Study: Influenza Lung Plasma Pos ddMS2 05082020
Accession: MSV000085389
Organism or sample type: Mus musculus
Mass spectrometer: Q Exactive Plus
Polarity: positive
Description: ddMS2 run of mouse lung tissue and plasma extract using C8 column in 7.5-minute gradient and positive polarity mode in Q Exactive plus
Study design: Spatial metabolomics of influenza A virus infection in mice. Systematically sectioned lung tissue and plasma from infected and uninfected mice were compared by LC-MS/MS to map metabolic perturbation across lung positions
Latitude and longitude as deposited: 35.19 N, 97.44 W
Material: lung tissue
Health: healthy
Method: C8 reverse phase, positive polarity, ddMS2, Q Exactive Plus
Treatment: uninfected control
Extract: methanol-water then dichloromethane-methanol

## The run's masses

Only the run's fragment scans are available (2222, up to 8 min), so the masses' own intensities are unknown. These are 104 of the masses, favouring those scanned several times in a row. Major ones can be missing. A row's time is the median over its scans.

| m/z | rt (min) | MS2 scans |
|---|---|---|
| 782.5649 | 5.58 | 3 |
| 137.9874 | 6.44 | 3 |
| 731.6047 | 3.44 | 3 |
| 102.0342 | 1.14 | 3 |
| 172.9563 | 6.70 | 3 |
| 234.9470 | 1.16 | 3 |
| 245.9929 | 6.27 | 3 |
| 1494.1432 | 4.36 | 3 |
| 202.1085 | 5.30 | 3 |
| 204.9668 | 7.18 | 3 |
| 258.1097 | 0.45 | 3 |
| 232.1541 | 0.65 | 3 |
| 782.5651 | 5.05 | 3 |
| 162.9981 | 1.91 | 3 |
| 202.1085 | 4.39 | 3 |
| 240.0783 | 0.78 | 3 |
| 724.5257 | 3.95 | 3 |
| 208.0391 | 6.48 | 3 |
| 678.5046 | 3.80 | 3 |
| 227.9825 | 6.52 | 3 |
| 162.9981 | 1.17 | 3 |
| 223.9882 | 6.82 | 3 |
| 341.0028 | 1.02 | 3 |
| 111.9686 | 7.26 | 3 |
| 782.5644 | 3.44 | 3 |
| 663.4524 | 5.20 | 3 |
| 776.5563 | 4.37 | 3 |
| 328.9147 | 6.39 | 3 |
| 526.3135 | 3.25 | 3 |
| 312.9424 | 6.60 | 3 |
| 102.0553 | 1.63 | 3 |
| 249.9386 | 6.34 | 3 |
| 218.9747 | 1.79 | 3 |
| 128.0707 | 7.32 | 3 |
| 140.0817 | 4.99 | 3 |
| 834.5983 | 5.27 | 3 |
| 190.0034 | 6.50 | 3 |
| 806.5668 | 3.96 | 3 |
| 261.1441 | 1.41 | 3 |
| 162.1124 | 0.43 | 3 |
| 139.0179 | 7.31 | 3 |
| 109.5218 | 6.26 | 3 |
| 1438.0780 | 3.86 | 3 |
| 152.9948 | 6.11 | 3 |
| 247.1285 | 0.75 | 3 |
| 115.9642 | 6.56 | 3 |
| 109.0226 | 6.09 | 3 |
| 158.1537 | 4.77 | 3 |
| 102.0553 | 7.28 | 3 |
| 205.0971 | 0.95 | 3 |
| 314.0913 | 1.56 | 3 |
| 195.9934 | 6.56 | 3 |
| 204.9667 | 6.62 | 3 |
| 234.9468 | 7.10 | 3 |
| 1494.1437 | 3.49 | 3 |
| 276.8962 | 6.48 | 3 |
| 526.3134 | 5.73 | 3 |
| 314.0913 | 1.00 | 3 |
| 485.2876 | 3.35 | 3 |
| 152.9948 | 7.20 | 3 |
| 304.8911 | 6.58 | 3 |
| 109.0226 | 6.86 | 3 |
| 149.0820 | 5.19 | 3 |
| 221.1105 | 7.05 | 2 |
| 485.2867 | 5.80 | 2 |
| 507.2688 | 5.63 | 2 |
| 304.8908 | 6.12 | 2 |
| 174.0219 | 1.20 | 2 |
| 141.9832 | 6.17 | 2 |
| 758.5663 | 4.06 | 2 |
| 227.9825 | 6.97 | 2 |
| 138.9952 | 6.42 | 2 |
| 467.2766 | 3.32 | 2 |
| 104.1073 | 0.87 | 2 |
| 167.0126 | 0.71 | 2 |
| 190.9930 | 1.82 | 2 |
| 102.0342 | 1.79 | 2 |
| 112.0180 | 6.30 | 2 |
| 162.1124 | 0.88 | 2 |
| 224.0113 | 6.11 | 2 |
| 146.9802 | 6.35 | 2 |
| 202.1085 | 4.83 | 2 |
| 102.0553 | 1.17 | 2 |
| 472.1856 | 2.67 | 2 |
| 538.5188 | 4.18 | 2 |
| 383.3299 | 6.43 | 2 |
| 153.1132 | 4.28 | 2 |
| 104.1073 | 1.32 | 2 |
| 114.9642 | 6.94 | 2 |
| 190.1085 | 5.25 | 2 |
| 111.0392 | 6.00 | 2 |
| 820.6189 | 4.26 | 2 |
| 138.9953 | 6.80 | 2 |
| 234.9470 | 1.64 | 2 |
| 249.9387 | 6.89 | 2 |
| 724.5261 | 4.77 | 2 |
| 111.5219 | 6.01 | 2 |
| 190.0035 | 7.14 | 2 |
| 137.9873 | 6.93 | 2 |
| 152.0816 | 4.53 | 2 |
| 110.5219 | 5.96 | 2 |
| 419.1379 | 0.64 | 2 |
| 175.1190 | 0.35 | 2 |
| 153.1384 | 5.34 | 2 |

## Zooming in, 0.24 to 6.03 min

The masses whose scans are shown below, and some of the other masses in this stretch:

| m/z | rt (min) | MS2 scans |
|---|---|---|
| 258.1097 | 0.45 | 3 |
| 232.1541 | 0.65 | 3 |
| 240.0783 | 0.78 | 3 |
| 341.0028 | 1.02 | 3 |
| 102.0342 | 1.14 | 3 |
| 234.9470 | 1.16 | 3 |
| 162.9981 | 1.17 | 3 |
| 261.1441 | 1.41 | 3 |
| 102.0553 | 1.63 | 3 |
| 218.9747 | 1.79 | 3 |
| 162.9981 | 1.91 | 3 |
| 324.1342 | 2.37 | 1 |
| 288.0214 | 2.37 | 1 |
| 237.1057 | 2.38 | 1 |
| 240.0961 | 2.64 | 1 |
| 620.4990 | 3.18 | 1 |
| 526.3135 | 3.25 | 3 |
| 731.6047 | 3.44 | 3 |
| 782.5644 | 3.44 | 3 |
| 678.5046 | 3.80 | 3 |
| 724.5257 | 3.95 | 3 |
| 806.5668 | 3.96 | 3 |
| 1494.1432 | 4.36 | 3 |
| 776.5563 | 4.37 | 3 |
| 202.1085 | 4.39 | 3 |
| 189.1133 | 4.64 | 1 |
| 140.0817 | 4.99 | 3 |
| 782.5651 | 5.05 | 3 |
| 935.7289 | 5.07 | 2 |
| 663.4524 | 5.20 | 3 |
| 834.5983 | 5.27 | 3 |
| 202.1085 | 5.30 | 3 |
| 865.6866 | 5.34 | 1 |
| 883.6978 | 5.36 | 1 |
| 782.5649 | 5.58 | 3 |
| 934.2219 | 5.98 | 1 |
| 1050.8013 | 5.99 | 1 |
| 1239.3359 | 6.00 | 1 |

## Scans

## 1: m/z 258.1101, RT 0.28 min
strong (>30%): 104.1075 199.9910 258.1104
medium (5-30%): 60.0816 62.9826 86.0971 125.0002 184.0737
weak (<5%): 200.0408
By mass alone: 104.1075 C5H14NO+, 86.0971 C5H12N+, 60.0816 C3H10N+. No confident formula. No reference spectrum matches.

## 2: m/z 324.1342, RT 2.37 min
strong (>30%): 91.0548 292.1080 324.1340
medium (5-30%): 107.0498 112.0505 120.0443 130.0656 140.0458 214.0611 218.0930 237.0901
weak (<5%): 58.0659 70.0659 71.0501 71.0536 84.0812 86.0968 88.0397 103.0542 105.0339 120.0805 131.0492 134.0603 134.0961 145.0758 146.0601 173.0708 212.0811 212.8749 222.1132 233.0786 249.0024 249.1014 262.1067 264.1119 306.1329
Tentative composition C18H18N3O3+. This scan alone may not settle the call. Estimated probability 0.89.
Peak formulas, by exact mass: m/z 324.1340 C18H18N3O3+ (precursor); m/z 237.0901 C14H11N3O+•; m/z 218.0930 C11H12N3O2+ (C7H6O lost); m/z 214.0611 C11H8N3O2+ (C7H10O lost); m/z 173.0708 C10H9N2O+ (C8H9NO2 lost); m/z 146.0601 C9H8NO+ (C9H10N2O2 lost); m/z 145.0758 C9H9N2+ (C9H9NO3 lost); m/z 140.0458 C5H6N3O2+ (C13H12O lost); m/z 134.0961 C9H12N+ (C9H6N2O3 lost); m/z 134.0603 C8H8NO+ (C10H10N2O2 lost); m/z 131.0492 C9H7O+ (C9H11N3O2 lost); m/z 130.0656 C9H8N+ (C9H10N2O3 lost); m/z 120.0805 C8H10N+; m/z 120.0443 C7H6NO+; m/z 112.0505 C4H6N3O+; m/z 107.0498 C7H7O+; m/z 105.0339 C7H5O+; m/z 103.0542 C8H7+; m/z 91.0548 C7H7+; m/z 88.0397 C3H6NO2+; m/z 84.0812 C5H10N+; m/z 71.0501 C4H7O+; m/z 70.0659 C4H8N+; m/z 58.0659 C3H8N+

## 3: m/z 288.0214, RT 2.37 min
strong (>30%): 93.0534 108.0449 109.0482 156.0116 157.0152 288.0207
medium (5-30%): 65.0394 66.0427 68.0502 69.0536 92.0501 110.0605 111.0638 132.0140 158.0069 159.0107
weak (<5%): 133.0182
Composition C10H11ClN3O3S+; not identified further. Estimated probability 0.94.
Peak formulas, by exact mass: m/z 288.0207 C10H11ClN3O3S+ (precursor); m/z 159.0107 C4H5N3O2S+•; m/z 156.0116 C6H6NO2S+ (C4H5ClN2O lost); m/z 110.0605 C6H8NO+ (C4H3ClN2O2S lost); m/z 108.0449 C6H6NO+ (C4H5ClN2O2S lost); m/z 92.0501 C6H6N+ (C4H5ClN2O3S lost); m/z 68.0502 C4H6N+; m/z 65.0394 C5H5+

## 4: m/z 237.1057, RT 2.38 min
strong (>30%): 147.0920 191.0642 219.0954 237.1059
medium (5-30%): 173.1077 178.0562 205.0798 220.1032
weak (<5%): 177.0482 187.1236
Tentative composition C12H17N2OS+. Another ion of the same compound would help confirm this. Estimated probability 0.51.
Peak formulas, by exact mass: m/z 237.1059 C12H17N2OS+ (precursor); m/z 220.1032 C12H16N2S+•; m/z 219.0954 C12H15N2S+ (H2O lost); m/z 205.0798 C11H13N2S+ (CH4O lost); m/z 191.0642 C10H11N2S+ (C2H6O lost); m/z 187.1236 C12H15N2+ (H2OS lost); m/z 177.0482 C9H9N2S+ (C3H8O lost); m/z 173.1077 C11H13N2+ (CH4OS lost); m/z 147.0920 C9H11N2+ (C3H6OS lost)

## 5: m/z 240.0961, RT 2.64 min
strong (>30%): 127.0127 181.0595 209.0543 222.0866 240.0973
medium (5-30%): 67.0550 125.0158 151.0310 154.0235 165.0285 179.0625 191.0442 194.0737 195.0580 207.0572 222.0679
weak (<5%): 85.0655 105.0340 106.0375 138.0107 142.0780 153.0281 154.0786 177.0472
Composition C13H17ClNO+; not identified further. What was isolated is the M+2 isotope of that ion.

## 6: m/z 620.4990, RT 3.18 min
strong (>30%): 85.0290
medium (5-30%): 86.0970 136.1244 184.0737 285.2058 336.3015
By mass alone: 86.0970 C5H12N+, 85.0290 C4H5O2+. No confident formula. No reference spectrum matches.

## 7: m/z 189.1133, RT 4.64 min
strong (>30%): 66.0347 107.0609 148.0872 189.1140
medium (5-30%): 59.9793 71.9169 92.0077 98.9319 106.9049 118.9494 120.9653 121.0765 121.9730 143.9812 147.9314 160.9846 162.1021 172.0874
Composition C10H13N4+; not identified further. This scan alone may not settle the call. Estimated probability 0.96.
Peak formulas, by exact mass: m/z 189.1140 C10H13N4+ (precursor); m/z 172.0874 C10H10N3+ (NH3 lost); m/z 148.0872 C8H10N3+ (C2H3N lost); m/z 121.0765 C7H9N2+ (C3H4N2 lost); m/z 107.0609 C6H7N2+ (C4H6N2 lost); m/z 66.0347 C4H4N+ (C6H9N3 lost)

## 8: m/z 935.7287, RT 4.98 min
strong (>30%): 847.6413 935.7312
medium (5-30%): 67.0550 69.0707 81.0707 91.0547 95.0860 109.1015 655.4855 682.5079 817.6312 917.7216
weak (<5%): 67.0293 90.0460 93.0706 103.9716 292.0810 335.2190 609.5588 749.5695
Tentative composition C57H100NaO8+. Estimated probability 0.75.
Peak formulas, by exact mass: m/z 935.7312 C57H100NaO8+ (precursor); m/z 917.7216 C57H98NaO7+ (H2O lost); m/z 749.5695 C46H78NaO6+ (C11H22O2 lost); m/z 609.5588 C40H74NaO2+; m/z 109.1015 C8H13+; m/z 95.0860 C7H11+; m/z 93.0706 C7H9+; m/z 91.0547 C7H7+; m/z 81.0707 C6H9+; m/z 69.0707 C5H9+; m/z 67.0550 C5H7+

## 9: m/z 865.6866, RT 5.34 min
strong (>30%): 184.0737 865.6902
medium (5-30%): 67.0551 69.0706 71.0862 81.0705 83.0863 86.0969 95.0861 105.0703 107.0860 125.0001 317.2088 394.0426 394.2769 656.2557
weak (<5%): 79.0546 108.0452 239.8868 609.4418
By mass alone: 108.0452 C6H6NO+, 107.0860 C8H11+, 105.0703 C8H9+, 95.0861 C7H11+, 86.0969 C5H12N+, 83.0863 C6H11+, 81.0705 C6H9+, 79.0546 C6H7+, 71.0862 C5H11+, 69.0706 C5H9+, 67.0551 C5H7+. No confident formula. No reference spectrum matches.

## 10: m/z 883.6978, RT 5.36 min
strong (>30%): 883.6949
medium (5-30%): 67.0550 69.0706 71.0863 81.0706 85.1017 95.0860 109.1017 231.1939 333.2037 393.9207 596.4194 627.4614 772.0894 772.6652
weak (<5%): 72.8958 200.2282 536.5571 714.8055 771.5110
By mass alone: 109.1017 C8H13+, 95.0860 C7H11+, 85.1017 C6H13+, 81.0706 C6H9+, 71.0863 C5H11+, 69.0706 C5H9+, 67.0550 C5H7+. No confident formula. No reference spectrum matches.

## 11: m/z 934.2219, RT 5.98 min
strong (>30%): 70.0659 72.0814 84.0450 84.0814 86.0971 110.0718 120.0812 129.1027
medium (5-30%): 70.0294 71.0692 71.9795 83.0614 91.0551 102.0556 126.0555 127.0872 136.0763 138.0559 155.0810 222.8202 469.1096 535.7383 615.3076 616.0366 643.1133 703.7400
By mass alone: 138.0559 C7H8NO2+, 136.0763 C8H10NO+, 129.1027 C6H13N2O+, 127.0872 C6H11N2O+, 126.0555 C6H8NO2+, 120.0812 C8H10N+, 110.0718 C5H8N3+, 102.0556 C4H8NO2+, 91.0551 C7H7+, 86.0971 C5H12N+, 84.0814 C5H10N+, 84.0450 C4H6NO+, 83.0614 C4H7N2+, 72.0814 C4H10N+, 70.0659 C4H8N+, 70.0294 C3H4NO+. No confident formula. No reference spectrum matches.

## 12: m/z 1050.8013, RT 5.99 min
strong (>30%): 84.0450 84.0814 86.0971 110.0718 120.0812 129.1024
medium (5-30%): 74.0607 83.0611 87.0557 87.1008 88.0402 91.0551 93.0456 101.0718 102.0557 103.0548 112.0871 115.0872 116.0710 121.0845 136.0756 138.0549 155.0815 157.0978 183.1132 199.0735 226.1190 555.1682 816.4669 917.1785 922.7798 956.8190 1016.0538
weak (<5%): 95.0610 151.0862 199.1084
By mass alone: 157.0978 C7H13N2O2+, 120.0812 C8H10N+, 116.0710 C5H10NO2+, 115.0872 C5H11N2O+, 112.0871 C5H10N3+, 110.0718 C5H8N3+, 103.0548 C8H7+, 102.0557 C4H8NO2+, 101.0718 C4H9N2O+, 93.0456 C5H5N2+, 91.0551 C7H7+, 88.0402 C3H6NO2+, 87.0557 C3H7N2O+, 86.0971 C5H12N+, 84.0814 C5H10N+, 84.0450 C4H6NO+, 83.0611 C4H7N2+, 74.0607 C3H8NO+. No confident formula. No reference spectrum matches.

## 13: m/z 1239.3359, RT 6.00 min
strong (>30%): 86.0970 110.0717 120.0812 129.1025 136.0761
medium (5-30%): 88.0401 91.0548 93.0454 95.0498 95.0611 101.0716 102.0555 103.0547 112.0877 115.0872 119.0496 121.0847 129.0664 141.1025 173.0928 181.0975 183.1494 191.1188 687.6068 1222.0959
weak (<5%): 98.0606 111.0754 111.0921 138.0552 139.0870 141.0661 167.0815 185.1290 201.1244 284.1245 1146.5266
By mass alone: 173.0928 C7H13N2O3+, 129.0664 C5H9N2O2+, 120.0812 C8H10N+, 115.0872 C5H11N2O+, 110.0717 C5H8N3+, 103.0547 C8H7+, 102.0555 C4H8NO2+, 101.0716 C4H9N2O+, 95.0611 C5H7N2+, 95.0498 C6H7O+, 93.0454 C5H5N2+, 91.0548 C7H7+, 88.0401 C3H6NO2+, 86.0970 C5H12N+. No confident formula. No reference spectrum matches.

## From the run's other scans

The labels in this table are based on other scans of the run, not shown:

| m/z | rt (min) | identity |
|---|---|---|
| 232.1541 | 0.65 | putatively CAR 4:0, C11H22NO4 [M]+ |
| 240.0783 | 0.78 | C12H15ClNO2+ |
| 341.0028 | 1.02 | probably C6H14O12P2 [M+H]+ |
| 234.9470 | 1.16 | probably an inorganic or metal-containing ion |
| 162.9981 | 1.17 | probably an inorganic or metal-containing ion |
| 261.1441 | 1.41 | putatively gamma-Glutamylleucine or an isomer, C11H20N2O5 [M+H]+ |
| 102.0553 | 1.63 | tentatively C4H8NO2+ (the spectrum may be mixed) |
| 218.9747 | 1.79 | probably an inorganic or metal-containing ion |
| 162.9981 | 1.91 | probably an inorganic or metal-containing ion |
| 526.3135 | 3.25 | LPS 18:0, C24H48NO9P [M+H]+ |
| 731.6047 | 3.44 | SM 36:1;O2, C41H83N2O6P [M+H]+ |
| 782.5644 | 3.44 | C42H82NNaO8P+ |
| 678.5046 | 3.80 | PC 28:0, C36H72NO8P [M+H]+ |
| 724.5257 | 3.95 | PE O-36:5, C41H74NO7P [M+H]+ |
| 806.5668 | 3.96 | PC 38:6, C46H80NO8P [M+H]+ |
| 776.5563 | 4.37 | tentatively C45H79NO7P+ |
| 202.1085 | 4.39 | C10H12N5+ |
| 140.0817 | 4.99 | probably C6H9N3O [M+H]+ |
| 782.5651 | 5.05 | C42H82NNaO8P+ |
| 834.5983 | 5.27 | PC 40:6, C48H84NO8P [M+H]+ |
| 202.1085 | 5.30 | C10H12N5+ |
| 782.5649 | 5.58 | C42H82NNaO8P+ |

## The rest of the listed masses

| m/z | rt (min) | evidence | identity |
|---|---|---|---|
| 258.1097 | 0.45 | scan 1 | unknown |
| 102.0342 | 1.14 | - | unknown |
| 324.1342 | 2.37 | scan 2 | tentatively C18H18N3O3+ |
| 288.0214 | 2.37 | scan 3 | C10H11ClN3O3S+ |
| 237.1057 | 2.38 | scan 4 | tentatively C12H17N2OS+ |
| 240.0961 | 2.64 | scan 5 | perhaps an isotope peak of C13H17ClNO+ |
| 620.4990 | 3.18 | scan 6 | unknown |
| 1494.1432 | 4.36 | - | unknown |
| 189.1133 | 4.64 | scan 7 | probably C10H13N4+ |
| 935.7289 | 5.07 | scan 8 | tentatively C57H100NaO8+ |
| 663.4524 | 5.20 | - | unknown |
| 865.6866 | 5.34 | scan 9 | unknown |
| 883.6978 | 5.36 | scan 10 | unknown |
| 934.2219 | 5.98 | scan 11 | unknown |
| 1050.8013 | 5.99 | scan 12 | unknown |
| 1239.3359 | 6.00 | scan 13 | unknown |